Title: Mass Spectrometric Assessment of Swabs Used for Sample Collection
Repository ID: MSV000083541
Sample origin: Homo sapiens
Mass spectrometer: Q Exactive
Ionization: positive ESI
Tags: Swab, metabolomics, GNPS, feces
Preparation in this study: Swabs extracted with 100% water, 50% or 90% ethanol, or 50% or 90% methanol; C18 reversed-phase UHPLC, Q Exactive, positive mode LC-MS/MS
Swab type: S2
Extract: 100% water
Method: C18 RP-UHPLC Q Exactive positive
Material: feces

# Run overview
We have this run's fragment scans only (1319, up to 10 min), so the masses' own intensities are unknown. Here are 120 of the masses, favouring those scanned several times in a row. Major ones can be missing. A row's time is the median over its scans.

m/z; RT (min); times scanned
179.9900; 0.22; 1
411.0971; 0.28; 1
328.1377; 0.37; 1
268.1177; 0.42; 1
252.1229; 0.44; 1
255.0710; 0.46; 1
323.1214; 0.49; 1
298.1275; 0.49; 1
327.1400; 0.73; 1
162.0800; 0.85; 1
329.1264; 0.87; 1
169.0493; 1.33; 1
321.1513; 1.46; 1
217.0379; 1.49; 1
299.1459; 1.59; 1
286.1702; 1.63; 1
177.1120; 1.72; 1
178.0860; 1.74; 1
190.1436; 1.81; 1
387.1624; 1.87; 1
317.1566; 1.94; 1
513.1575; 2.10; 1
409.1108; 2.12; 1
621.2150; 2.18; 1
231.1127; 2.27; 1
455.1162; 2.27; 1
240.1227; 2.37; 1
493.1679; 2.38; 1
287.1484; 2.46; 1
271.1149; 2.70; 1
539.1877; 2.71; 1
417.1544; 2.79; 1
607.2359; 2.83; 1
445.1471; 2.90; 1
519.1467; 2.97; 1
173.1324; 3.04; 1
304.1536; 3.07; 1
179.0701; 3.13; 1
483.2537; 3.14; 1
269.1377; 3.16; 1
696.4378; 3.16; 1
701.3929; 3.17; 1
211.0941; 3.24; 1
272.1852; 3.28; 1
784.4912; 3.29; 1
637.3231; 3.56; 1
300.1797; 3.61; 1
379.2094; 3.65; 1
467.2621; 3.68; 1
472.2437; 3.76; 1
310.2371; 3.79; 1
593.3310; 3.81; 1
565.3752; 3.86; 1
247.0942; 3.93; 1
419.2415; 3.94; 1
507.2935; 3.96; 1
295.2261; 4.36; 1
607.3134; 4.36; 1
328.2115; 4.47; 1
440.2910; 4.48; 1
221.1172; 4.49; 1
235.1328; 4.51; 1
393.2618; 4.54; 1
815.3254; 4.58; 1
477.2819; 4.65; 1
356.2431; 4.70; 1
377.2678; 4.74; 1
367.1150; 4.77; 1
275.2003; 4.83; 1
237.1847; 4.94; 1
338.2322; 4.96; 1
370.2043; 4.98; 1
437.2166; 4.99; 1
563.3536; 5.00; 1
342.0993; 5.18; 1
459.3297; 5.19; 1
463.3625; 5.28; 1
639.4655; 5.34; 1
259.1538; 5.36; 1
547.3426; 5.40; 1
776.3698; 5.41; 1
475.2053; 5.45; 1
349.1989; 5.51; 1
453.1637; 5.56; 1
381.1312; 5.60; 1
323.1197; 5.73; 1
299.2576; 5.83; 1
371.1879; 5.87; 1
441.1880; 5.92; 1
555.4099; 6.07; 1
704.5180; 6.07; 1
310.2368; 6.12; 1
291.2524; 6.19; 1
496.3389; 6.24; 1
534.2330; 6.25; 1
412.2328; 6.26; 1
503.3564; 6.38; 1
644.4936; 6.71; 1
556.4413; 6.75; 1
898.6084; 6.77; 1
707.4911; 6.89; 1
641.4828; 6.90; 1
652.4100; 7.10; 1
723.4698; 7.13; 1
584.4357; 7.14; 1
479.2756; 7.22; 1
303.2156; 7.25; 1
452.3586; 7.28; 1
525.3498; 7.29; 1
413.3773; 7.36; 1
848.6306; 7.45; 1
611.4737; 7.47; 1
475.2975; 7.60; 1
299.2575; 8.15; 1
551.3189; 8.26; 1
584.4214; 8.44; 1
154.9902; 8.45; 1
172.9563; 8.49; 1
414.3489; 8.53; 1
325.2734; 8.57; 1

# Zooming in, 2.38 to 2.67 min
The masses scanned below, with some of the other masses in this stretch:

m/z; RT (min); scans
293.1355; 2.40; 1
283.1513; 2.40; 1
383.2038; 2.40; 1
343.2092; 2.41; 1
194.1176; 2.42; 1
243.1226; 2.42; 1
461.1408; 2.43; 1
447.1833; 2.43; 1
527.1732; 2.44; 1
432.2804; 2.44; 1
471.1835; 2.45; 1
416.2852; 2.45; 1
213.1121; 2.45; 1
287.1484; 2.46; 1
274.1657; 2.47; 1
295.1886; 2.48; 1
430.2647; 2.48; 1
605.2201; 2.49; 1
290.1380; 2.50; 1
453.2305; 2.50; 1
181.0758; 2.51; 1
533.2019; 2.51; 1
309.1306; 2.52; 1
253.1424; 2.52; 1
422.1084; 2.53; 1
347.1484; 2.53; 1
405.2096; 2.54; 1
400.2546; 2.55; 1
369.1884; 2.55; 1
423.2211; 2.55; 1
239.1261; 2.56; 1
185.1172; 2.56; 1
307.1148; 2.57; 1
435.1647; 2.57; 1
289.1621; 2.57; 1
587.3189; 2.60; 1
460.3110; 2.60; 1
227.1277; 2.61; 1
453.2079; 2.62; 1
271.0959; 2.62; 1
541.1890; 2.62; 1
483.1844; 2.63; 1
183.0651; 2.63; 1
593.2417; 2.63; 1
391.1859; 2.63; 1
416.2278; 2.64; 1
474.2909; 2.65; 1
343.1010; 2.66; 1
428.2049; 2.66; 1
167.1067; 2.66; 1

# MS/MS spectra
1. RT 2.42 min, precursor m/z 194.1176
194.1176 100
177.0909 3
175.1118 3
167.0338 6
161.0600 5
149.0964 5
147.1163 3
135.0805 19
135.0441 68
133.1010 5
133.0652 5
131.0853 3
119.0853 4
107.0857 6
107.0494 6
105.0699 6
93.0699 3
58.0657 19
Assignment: Composition C11H16NO2+; not identified further.
Peaks: m/z 58.0657 C3H8N+ loss of C8H8O2 | m/z 93.0699 C7H9+ loss of C4H7NO2 | m/z 105.0699 C8H9+ loss of C3H7NO2 | m/z 107.0494 C7H7O+ loss of C4H9NO | m/z 107.0857 C8H11+ loss of C3H5NO2 | m/z 119.0853 C9H11+ loss of C2H5NO2 | m/z 131.0853 C10H11+ loss of CH5NO2 | m/z 133.0652 C9H9O+ loss of C2H7NO | m/z 133.1010 C10H13+ loss of CH3NO2 | m/z 135.0441 C8H7O2+ loss of C3H9N | m/z 135.0805 C9H11O+ loss of C2H5NO | m/z 149.0964 C10H13O+ loss of CH3NO | m/z 177.0909 C11H13O2+ loss of NH3 | m/z 194.1176 precursor

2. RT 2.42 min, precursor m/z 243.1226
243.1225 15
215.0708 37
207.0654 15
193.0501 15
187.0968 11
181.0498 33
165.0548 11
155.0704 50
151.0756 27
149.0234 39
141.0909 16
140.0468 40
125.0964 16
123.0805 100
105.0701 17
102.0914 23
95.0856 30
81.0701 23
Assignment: Composition C12H19O5+; not identified further.
Peaks: m/z 81.0701 C6H9+ loss of C6H10O5 | m/z 95.0856 C7H11+ loss of C5H8O5 | m/z 105.0701 C8H9+ loss of C4H10O5 | m/z 123.0805 C8H11O+ loss of C4H8O4 | m/z 125.0964 C8H13O+ loss of C4H6O4 | m/z 140.0468 C7H8O3+• | m/z 141.0909 C8H13O2+ loss of C4H6O3 | m/z 151.0756 C9H11O2+ loss of C3H8O3 | m/z 155.0704 C8H11O3+ loss of C4H8O2 | m/z 165.0548 C9H9O3+ | m/z 181.0498 C9H9O4+ | m/z 187.0968 C9H15O4+ loss of C3H4O | m/z 243.1225 precursor

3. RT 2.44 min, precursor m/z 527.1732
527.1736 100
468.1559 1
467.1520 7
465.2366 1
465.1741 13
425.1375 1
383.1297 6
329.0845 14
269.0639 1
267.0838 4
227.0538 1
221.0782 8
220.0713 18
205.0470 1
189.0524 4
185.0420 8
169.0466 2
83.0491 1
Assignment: Ion C22H32NaO13+, likely [M+Na]+ of C22H32O13; structure open. Class: Saccharolipids.
Structure candidates for C22H32O13 [M+Na]+, most likely first: 10% COc1cc(CCO)cc(OC)c1OC1OC(COC(=O)CC(C)(O)CC(=O)O)C(O)C(O)C1O (in silico) | 4% COc1cc(CC(O)CO)ccc1OC1OC(COC(=O)CC(C)(O)CC(=O)O)C(O)C(O)C1O (in silico) | 86% none of these
Peaks: m/z 83.0491 C5H7O+ | m/z 169.0466 C6H10NaO4+ | m/z 185.0420 C6H10NaO5+ | m/z 189.0524 C9H10NaO3+ | m/z 205.0470 C9H10NaO4+ | m/z 220.0713 C10H13NaO4+• | m/z 221.0782 C10H14NaO4+ | m/z 267.0838 C11H16NaO6+ | m/z 269.0639 C10H14NaO7+ | m/z 329.0845 C12H18NaO9+ loss of C10H14O4 | m/z 383.1297 C16H24NaO9+ loss of C6H8O4 | m/z 465.1741 C21H30NaO10+ loss of CH2O3 | m/z 467.1520 C20H28NaO11+ loss of C2H4O2 | m/z 527.1736 precursor

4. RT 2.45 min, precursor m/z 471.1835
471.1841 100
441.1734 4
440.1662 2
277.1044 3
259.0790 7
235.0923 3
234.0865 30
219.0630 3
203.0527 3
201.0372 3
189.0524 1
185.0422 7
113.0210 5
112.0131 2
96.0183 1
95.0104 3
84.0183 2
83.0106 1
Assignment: Ion C20H32NaO11+, likely [M+Na]+ of C20H32O11; structure open.
Structure candidates for C20H32O11 [M+Na]+, most likely first: 19% COc1cc(CCCO)cc(OC)c1OC(CO)COC1OC(CO)C(O)C(O)C1O (in silico) | 13% COc1cc(OC(CO)COC2OC(CO)C(O)C(O)C2O)c(OC)cc1CCCO | 68% none of these
Peaks: m/z 95.0104 C3H4NaO2+ | m/z 113.0210 C3H6NaO3+ | m/z 185.0422 C6H10NaO5+ | m/z 189.0524 C9H10NaO3+ | m/z 201.0372 C6H10NaO6+ | m/z 203.0527 C6H12NaO6+ | m/z 219.0630 C10H12NaO4+ | m/z 234.0865 C11H15NaO4+• | m/z 259.0790 C9H16NaO7+ | m/z 277.1044 C13H18NaO5+ loss of C7H14O6 | m/z 441.1734 C19H30NaO10+ loss of CH2O | m/z 471.1841 precursor

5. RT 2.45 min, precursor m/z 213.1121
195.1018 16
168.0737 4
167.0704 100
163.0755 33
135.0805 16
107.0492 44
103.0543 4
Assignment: Composition C11H17O4+; not identified further. Class: Phenols.
Peaks: m/z 107.0492 C7H7O+ loss of C4H10O3 | m/z 135.0805 C9H11O+ loss of C2H6O3 | m/z 163.0755 C10H11O2+ | m/z 167.0704 C9H11O3+ loss of C2H6O | m/z 195.1018 C11H15O3+ loss of H2O

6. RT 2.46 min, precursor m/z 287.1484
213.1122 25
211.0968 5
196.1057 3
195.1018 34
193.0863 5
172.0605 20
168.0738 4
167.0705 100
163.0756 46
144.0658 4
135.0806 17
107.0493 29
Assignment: Tentatively COc1cc(CCCO)cc(OC)c1OC(CO)CO (C14H22O6, [M+H]+).
Structure candidates for C14H22O6 [M+H]+, most likely first: 67% COc1cc(CCCO)cc(OC)c1OC(CO)CO | 33% none of these
Peaks: m/z 107.0493 C7H7O+ loss of C7H16O5 | m/z 135.0806 C9H11O+ loss of C5H12O5 | m/z 167.0705 C9H11O3+ loss of C5H12O3 | m/z 193.0863 C11H13O3+ | m/z 195.1018 C11H15O3+ loss of C3H8O3 | m/z 211.0968 C11H15O4+ loss of C3H8O2 | m/z 213.1122 C11H17O4+ loss of C3H6O2

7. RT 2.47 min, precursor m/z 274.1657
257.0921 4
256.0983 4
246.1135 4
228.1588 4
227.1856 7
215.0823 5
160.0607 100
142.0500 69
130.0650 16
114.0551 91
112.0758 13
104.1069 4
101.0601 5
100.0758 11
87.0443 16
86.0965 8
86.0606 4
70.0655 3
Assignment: Ion C13H24NO5+, likely [M+H]+ of C13H23NO5; structure open. Class: Carboxylic acids and derivatives.
Structure candidates for C13H23NO5 [M+H]+, most likely first: 21% CCCCCC(=O)CC(NCCCC(=O)O)C(=O)O (in silico) | 79% none of these
Peaks: m/z 86.0965 C5H12N+ loss of C8H12O5 | m/z 87.0443 C4H7O2+ loss of C9H17NO3 | m/z 100.0758 C5H10NO+ loss of C8H14O4 | m/z 101.0601 C5H9O2+ loss of C8H15NO3 | m/z 112.0758 C6H10NO+ loss of C7H14O4 | m/z 114.0551 C5H8NO2+ loss of C8H16O3 | m/z 130.0650 C9H8N+ | m/z 142.0500 C6H8NO3+ loss of C7H16O2 | m/z 160.0607 C6H10NO4+ loss of C7H14O | m/z 228.1588 C12H22NO3+ loss of CH2O2

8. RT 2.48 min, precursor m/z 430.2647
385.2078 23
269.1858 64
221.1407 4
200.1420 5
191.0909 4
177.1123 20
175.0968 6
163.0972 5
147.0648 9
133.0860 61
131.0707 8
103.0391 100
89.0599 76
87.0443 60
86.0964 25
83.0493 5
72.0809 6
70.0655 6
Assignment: Composition C18H40NO10+; not identified further.
Peaks: m/z 83.0493 C5H7O+ | m/z 87.0443 C4H7O2+ | m/z 89.0599 C4H9O2+ | m/z 103.0391 C4H7O3+ | m/z 131.0707 C6H11O3+ | m/z 133.0860 C6H13O3+ | m/z 147.0648 C6H11O4+ | m/z 163.0972 C7H15O4+ | m/z 175.0968 C8H15O4+ | m/z 177.1123 C8H17O4+ | m/z 191.0909 C8H15O5+ | m/z 385.2078 C16H33O10+ loss of C2H7N

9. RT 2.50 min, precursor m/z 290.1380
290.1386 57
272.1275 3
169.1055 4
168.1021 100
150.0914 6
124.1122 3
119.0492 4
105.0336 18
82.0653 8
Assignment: Neutral formula C16H19NO4 ([M+H]+); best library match Benzoylecgonine, SMILES CN1C2CCC1C(C(=O)O)C(OC(=O)c1ccccc1)C2. Regioisomers cannot be ruled out by MS2.
Peaks: m/z 82.0653 C5H8N+ | m/z 105.0336 C7H5O+ benzoyl | m/z 119.0492 C8H7O+ loss of C8H13NO3 | m/z 124.1122 C8H14N+ loss of C8H6O4 | m/z 150.0914 C9H12NO+ loss of C7H8O3 | m/z 168.1021 C9H14NO2+ (*C1CC2CCC(C1C(=O)O)N2C) | m/z 272.1275 C16H18NO3+ loss of H2O | m/z 290.1386 precursor

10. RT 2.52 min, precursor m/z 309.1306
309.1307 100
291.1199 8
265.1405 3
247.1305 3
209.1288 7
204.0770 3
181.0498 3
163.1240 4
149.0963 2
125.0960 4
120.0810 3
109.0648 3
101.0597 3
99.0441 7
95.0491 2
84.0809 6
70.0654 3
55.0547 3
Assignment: Appears at about the same time as scan 6, and together they fit one molecule, C14H22O6, as [M+H]+ there and [M+Na]+ here. Without that clue: Formula only (level 4): C12H16N6O4, [M+H]+.
Peaks: m/z 55.0547 C4H7+ | m/z 70.0654 C4H8N+ | m/z 84.0809 C5H10N+ | m/z 95.0491 C6H7O+ | m/z 99.0441 C5H7O2+ | m/z 101.0597 C5H9O2+ | m/z 109.0648 C7H9O+ | m/z 120.0810 C8H10N+ loss of C4H7N5O4 | m/z 125.0960 C8H13O+ loss of C4H4N6O3 | m/z 163.1240 C10H15N2+ loss of C2H2N4O4 | m/z 204.0770 C10H10N3O2+ loss of C2H7N3O2 | m/z 247.1305 C11H15N6O+ loss of CH2O3 | m/z 265.1405 C11H17N6O2+ loss of CO2 | m/z 291.1199 C12H15N6O3+ loss of H2O | m/z 309.1307 precursor

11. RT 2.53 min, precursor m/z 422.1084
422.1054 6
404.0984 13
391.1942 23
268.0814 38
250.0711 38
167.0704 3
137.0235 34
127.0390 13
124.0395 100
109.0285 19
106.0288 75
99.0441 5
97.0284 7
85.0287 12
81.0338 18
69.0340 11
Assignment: Ion C19H20NO10+, likely [M+H]+ of C19H19NO10; structure open.
Peaks: m/z 69.0340 C4H5O+ | m/z 81.0338 C5H5O+ | m/z 85.0287 C4H5O2+ | m/z 97.0284 C5H5O2+ | m/z 99.0441 C5H7O2+ | m/z 106.0288 C6H4NO+ | m/z 109.0285 C6H5O2+ | m/z 124.0395 C6H6NO2+ | m/z 127.0390 C6H7O3+ | m/z 137.0235 C7H5O3+ | m/z 250.0711 C12H12NO5+ loss of C7H8O5 | m/z 268.0814 C12H14NO6+ loss of C7H6O4 | m/z 404.0984 C19H18NO9+ loss of H2O | m/z 422.1054 precursor

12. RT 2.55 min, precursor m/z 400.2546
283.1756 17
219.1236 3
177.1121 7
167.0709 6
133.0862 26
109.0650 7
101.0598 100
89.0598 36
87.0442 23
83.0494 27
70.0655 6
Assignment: Ion C17H38NO9+, likely [M+NH4]+ of C17H34O9; structure open.
Peaks: m/z 83.0494 C5H7O+ | m/z 87.0442 C4H7O2+ | m/z 89.0598 C4H9O2+ | m/z 101.0598 C5H9O2+ | m/z 109.0650 C7H9O+ | m/z 133.0862 C6H13O3+ | m/z 167.0709 C9H11O3+ | m/z 177.1121 C8H17O4+ | m/z 283.1756 C12H27O7+ loss of C5H11NO2

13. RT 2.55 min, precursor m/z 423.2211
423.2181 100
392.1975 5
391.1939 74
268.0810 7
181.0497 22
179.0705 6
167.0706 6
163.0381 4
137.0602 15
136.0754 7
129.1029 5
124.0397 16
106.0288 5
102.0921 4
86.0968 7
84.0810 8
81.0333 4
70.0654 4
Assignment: Low-mass fragments fit 137.0602 C8H9O2+, 129.1029 C6H13N2O+, 124.0397 C6H6NO2+, 102.0921 C5H12NO+, 86.0968 C5H12N+, 84.0810 C5H10N+, 70.0654 C4H8N+.

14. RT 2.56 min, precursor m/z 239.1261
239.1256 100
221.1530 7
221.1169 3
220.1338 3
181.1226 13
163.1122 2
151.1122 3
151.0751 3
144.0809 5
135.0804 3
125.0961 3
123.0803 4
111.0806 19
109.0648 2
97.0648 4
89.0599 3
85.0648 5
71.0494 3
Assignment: Precursor loses H2O to 221.1169. Low-mass fragments fit 144.0809 C10H10N+, 135.0804 C9H11O+, 125.0961 C8H13O+, 123.0803 C8H11O+, 111.0806 C7H11O+, 109.0648 C7H9O+, 97.0648 C6H9O+, 89.0599 C4H9O2+, 85.0648 C5H9O+, 71.0494 C4H7O+.

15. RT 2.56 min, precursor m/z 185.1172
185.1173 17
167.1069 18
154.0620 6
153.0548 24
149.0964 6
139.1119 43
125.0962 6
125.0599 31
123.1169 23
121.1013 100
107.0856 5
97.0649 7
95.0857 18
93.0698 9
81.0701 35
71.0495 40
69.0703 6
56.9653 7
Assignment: Composition C10H17O3+; not identified further.
Peaks: m/z 69.0703 C5H9+ loss of C5H8O3 | m/z 71.0495 C4H7O+ loss of C6H10O2 | m/z 81.0701 C6H9+ loss of C4H8O3 | m/z 93.0698 C7H9+ loss of C3H8O3 | m/z 95.0857 C7H11+ loss of C3H6O3 | m/z 97.0649 C6H9O+ loss of C4H8O2 | m/z 107.0856 C8H11+ loss of C2H6O3 | m/z 121.1013 C9H13+ loss of CH2O2 + H2O | m/z 123.1169 C9H15+ loss of CH2O3 | m/z 125.0599 C7H9O2+ loss of C3H8O | m/z 125.0962 C8H13O+ loss of C2H4O2 | m/z 139.1119 C9H15O+ loss of CH2O2 | m/z 149.0964 C10H13O+ loss of 2 H2O | m/z 167.1069 C10H15O2+ loss of H2O | m/z 185.1173 precursor

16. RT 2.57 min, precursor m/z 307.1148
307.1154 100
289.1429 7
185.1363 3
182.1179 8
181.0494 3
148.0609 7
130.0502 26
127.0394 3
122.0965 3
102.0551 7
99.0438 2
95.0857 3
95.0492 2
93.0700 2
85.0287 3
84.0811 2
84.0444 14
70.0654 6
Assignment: Low-mass fragments fit 130.0502 C5H8NO3+, 127.0394 C6H7O3+, 122.0965 C8H12N+, 102.0551 C4H8NO2+, 95.0857 C7H11+, 95.0492 C6H7O+, 93.0700 C7H9+, 85.0287 C4H5O2+, 84.0811 C5H10N+, 84.0444 C4H6NO+, 70.0654 C4H8N+. Often a marker: 84.0444 (glutamate or glutamine fragment), 70.0654 (proline immonium); isomers are possible.

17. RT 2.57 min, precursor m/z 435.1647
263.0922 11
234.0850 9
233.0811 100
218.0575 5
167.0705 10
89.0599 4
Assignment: Tentatively Ciwujiatone, COc1cc(C(=O)C2COC(c3cc(OC)c(O)c(OC)c3)C2CO)cc(OC)c1O (C22H26O9, [M+H]+).
Structure candidates for C22H26O9 [M+H]+, most likely first: 66% Ciwujiatone, COc1cc(C(=O)C2COC(c3cc(OC)c(O)c(OC)c3)C2CO)cc(OC)c1O | 34% none of these
Peaks: m/z 167.0705 C9H11O3+ | m/z 233.0811 C13H13O4+ | m/z 263.0922 C14H15O5+ loss of C8H12O4

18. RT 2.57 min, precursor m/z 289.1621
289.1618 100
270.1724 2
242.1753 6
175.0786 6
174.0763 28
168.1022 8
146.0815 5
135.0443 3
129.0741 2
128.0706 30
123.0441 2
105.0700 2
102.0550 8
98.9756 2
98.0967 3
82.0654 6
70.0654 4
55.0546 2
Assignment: Low-mass fragments fit 128.0706 C6H10NO2+, 105.0700 C8H9+, 102.0550 C4H8NO2+, 98.0967 C6H12N+, 82.0654 C5H8N+, 70.0654 C4H8N+, 55.0546 C4H7+.

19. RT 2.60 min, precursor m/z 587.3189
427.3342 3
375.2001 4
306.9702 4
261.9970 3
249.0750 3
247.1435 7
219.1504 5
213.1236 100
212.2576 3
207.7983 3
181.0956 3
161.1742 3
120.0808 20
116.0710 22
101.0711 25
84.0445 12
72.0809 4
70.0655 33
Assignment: Ion C29H43N6O7+, likely [M+H]+ of C29H42N6O7; structure open.
Structure candidates for C29H42N6O7 [M+H]+, most likely first: 15% CC(C)C(NC(=O)C(N)Cc1ccccc1)C(=O)NC(CCC(N)=O)C(=O)N1CCCC1C(=O)N1CCCC1C(=O)O (in silico) | 85% none of these
Peaks: m/z 70.0655 C4H8N+ | m/z 84.0445 C4H6NO+ | m/z 101.0711 C4H9N2O+ | m/z 116.0710 C5H10NO2+ | m/z 120.0808 C8H10N+ | m/z 213.1236 C10H17N2O3+ | m/z 247.1435 C14H19N2O2+

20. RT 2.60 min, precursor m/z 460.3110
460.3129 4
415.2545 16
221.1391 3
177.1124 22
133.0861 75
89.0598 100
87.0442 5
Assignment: Tentatively PEG-10EO, CCOCCOCCOCCOCCOCCOCCOCCOCCOCCO (C20H42O10, [M+NH4]+). Class: Organooxygen compounds.
Structure candidates for C20H42O10 [M+NH4]+, most likely first: 55% PEG-10EO, CCOCCOCCOCCOCCOCCOCCOCCOCCOCCO | 45% none of these
Peaks: m/z 87.0442 C4H7O2+ | m/z 89.0598 C4H9O2+ | m/z 133.0861 C6H13O3+ | m/z 177.1124 C8H17O4+ | m/z 415.2545 C18H39O10+ loss of C2H7N | m/z 460.3129 precursor

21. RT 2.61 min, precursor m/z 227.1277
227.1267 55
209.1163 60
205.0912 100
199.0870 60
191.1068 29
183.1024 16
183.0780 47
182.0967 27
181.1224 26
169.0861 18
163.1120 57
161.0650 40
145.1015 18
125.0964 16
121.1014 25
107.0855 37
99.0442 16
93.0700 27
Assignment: Precursor loses H2O to 209.1163, 2 H2O to 191.1068, CH2O2 to 181.1224, CH2O2 + H2O to 163.1120. Low-mass fragments fit 163.1120 C11H15O+, 125.0964 C8H13O+, 121.1014 C9H13+, 107.0855 C8H11+, 99.0442 C5H7O2+, 93.0700 C7H9+.

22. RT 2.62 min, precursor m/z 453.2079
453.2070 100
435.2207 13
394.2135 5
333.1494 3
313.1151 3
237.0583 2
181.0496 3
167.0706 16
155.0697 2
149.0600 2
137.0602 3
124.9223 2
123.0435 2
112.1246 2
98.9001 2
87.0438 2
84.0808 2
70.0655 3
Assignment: Low-mass fragments fit 137.0602 C8H9O2+, 87.0438 C4H7O2+, 84.0808 C5H10N+, 70.0655 C4H8N+. Often a marker: 70.0655 (proline immonium); isomers are possible.

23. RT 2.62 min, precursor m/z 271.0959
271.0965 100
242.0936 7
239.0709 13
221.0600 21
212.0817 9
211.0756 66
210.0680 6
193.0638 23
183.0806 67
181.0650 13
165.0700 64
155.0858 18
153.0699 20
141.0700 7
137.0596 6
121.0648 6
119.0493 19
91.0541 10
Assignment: [M+H]+ of C16H14O4; a weak lead is COc1cc(C=Cc2ccc(O)c(C=O)c2)ccc1O or something close to it.
Structure candidates for C16H14O4 [M+H]+, most likely first: 12% COc1cc(C=Cc2ccc(O)c(C=O)c2)ccc1O | 5% COc1cc(C=Cc2ccc(O)cc2)cc(C=O)c1O (in silico) | 83% none of these
Peaks: m/z 91.0541 C7H7+ loss of C9H8O4 | m/z 119.0493 C8H7O+ loss of C8H8O3 | m/z 121.0648 C8H9O+ loss of C8H6O3 | m/z 137.0596 C8H9O2+ loss of C8H6O2 | m/z 141.0700 C11H9+ loss of C5H6O4 | m/z 153.0699 C12H9+ loss of C4H6O4 | m/z 155.0858 C12H11+ loss of C4H4O4 | m/z 165.0700 C13H9+ loss of C3H6O4 | m/z 181.0650 C13H9O+ loss of C3H6O3 | m/z 183.0806 C13H11O+ loss of C3H4O3 | m/z 211.0756 C14H11O2+ loss of C2H4O2 | m/z 221.0600 C15H9O2+ | m/z 239.0709 C15H11O3+ loss of CH4O | m/z 242.0936 C15H14O3+• | m/z 271.0965 precursor

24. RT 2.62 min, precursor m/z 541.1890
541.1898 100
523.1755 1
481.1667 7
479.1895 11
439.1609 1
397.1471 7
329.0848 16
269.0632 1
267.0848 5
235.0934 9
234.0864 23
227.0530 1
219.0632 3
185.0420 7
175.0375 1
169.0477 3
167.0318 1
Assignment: Ion C23H34NaO13+, likely [M+Na]+ of C23H34O13; structure open. Class: Saccharolipids.
Structure candidates for C23H34O13 [M+Na]+, most likely first: 21% COc1cc(CCCO)cc(OC)c1OC1OC(COC(=O)CC(C)(O)CC(=O)O)C(O)C(O)C1O (in silico) | 79% none of these
Peaks: m/z 169.0477 C6H10NaO4+ | m/z 185.0420 C6H10NaO5+ | m/z 219.0632 C10H12NaO4+ | m/z 234.0864 C11H15NaO4+• | m/z 235.0934 C11H16NaO4+ | m/z 267.0848 C11H16NaO6+ | m/z 329.0848 C12H18NaO9+ | m/z 397.1471 C17H26NaO9+ loss of C6H8O4 | m/z 479.1895 C22H32NaO10+ loss of CH2O3 | m/z 481.1667 C21H30NaO11+ loss of C2H4O2 | m/z 541.1898 precursor

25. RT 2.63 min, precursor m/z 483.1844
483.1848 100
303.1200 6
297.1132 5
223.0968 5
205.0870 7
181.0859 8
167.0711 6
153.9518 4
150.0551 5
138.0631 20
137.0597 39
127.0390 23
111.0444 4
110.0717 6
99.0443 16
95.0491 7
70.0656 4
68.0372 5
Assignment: Formula candidates: C22H28N4NaO7+ 0.08. Low-mass fragments fit 167.0711 C9H11O3+, 127.0390 C6H7O3+, 111.0444 C6H7O2+, 99.0443 C5H7O2+, 95.0491 C6H7O+, 70.0656 C4H8N+.

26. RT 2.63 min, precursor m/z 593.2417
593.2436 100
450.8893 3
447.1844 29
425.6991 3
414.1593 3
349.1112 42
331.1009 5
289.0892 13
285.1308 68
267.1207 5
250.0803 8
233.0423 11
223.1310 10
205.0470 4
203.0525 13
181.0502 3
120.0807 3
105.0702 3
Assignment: Precursor loses C6H10O4 to 447.1844. Low-mass fragments fit 105.0702 C8H9+.

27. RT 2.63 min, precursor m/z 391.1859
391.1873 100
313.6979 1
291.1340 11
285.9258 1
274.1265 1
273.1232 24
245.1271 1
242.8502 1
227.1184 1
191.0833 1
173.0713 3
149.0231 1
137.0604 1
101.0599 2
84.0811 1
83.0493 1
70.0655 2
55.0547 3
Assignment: Ion formula probably C20H27N2O6+. Another ion of the same compound would help confirm this.
Peaks: m/z 55.0547 C4H7+ | m/z 70.0655 C4H8N+ | m/z 83.0493 C5H7O+ | m/z 84.0811 C5H10N+ | m/z 101.0599 C5H9O2+ | m/z 137.0604 C8H9O2+ | m/z 149.0231 C8H5O3+ | m/z 173.0713 C10H9N2O+ | m/z 227.1184 C14H15N2O+ loss of C6H12O5 | m/z 273.1232 C15H17N2O3+ loss of C5H10O3 | m/z 291.1340 C15H19N2O4+ loss of C5H8O2 | m/z 391.1873 precursor

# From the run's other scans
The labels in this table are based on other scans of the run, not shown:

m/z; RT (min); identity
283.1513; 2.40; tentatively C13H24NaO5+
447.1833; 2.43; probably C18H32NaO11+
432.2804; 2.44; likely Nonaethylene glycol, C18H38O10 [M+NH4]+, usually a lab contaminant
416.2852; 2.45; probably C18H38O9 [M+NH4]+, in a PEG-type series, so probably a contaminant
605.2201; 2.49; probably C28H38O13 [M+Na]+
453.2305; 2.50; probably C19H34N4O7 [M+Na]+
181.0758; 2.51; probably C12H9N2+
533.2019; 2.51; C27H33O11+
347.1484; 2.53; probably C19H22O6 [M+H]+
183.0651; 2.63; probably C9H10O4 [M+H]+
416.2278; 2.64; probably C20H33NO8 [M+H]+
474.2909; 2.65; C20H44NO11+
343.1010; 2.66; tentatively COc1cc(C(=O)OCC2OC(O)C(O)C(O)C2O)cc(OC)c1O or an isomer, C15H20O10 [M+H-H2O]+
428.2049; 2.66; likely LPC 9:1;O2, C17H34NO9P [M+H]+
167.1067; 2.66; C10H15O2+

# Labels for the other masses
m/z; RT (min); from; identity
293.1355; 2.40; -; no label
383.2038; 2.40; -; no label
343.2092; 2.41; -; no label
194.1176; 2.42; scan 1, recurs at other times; C11H16NO2+ (perhaps background, or a peak's tail)
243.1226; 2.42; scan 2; C12H19O5+
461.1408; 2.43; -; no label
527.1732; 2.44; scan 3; probably C22H32O13 [M+Na]+
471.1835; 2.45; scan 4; probably C20H32O11 [M+Na]+
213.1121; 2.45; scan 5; C11H17O4+
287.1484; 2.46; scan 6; tentatively COc1cc(CCCO)cc(OC)c1OC(CO)CO, C14H22O6 [M+H]+
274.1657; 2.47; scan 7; probably C13H23NO5 [M+H]+
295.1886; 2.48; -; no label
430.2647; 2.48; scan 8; C18H40NO10+
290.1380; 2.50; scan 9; putatively Benzoylecgonine, C16H19NO4 [M+H]+
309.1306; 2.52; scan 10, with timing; probably C12H16N6O4 [M+H]+, though it may just be [M+Na]+ of the molecule that gives 287.1484 (tentatively COc1cc(CCCO)cc(OC)c1OC(CO)CO)
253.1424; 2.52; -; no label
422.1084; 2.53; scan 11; probably C19H19NO10 [M+H]+
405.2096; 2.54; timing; probably [M+Na]+ of the molecule that gives 400.2546 (C17H34O9)
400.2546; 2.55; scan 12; probably C17H34O9 [M+NH4]+
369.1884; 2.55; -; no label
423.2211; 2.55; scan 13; no label
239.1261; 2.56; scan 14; no label
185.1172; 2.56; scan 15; C10H17O3+
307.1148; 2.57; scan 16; no label
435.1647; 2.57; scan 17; tentatively Ciwujiatone, C22H26O9 [M+H]+
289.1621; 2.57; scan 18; no label
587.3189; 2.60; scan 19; probably C29H42N6O7 [M+H]+
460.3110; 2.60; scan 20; tentatively PEG-10EO, C20H42O10 [M+NH4]+, usually a lab contaminant
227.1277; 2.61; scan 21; no label
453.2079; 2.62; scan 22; no label
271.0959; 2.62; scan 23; tentatively COc1cc(C=Cc2ccc(O)c(C=O)c2)ccc1O or an isomer, C16H14O4 [M+H]+
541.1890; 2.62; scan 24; probably C23H34O13 [M+Na]+
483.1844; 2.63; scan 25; no label
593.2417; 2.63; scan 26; no label
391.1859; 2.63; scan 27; tentatively C20H27N2O6+

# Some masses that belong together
- At 2.55 min, 2 masses probably come from one molecule, C17H34O9: 400.2546 [M+NH4]+ and 405.2096 [M+Na]+.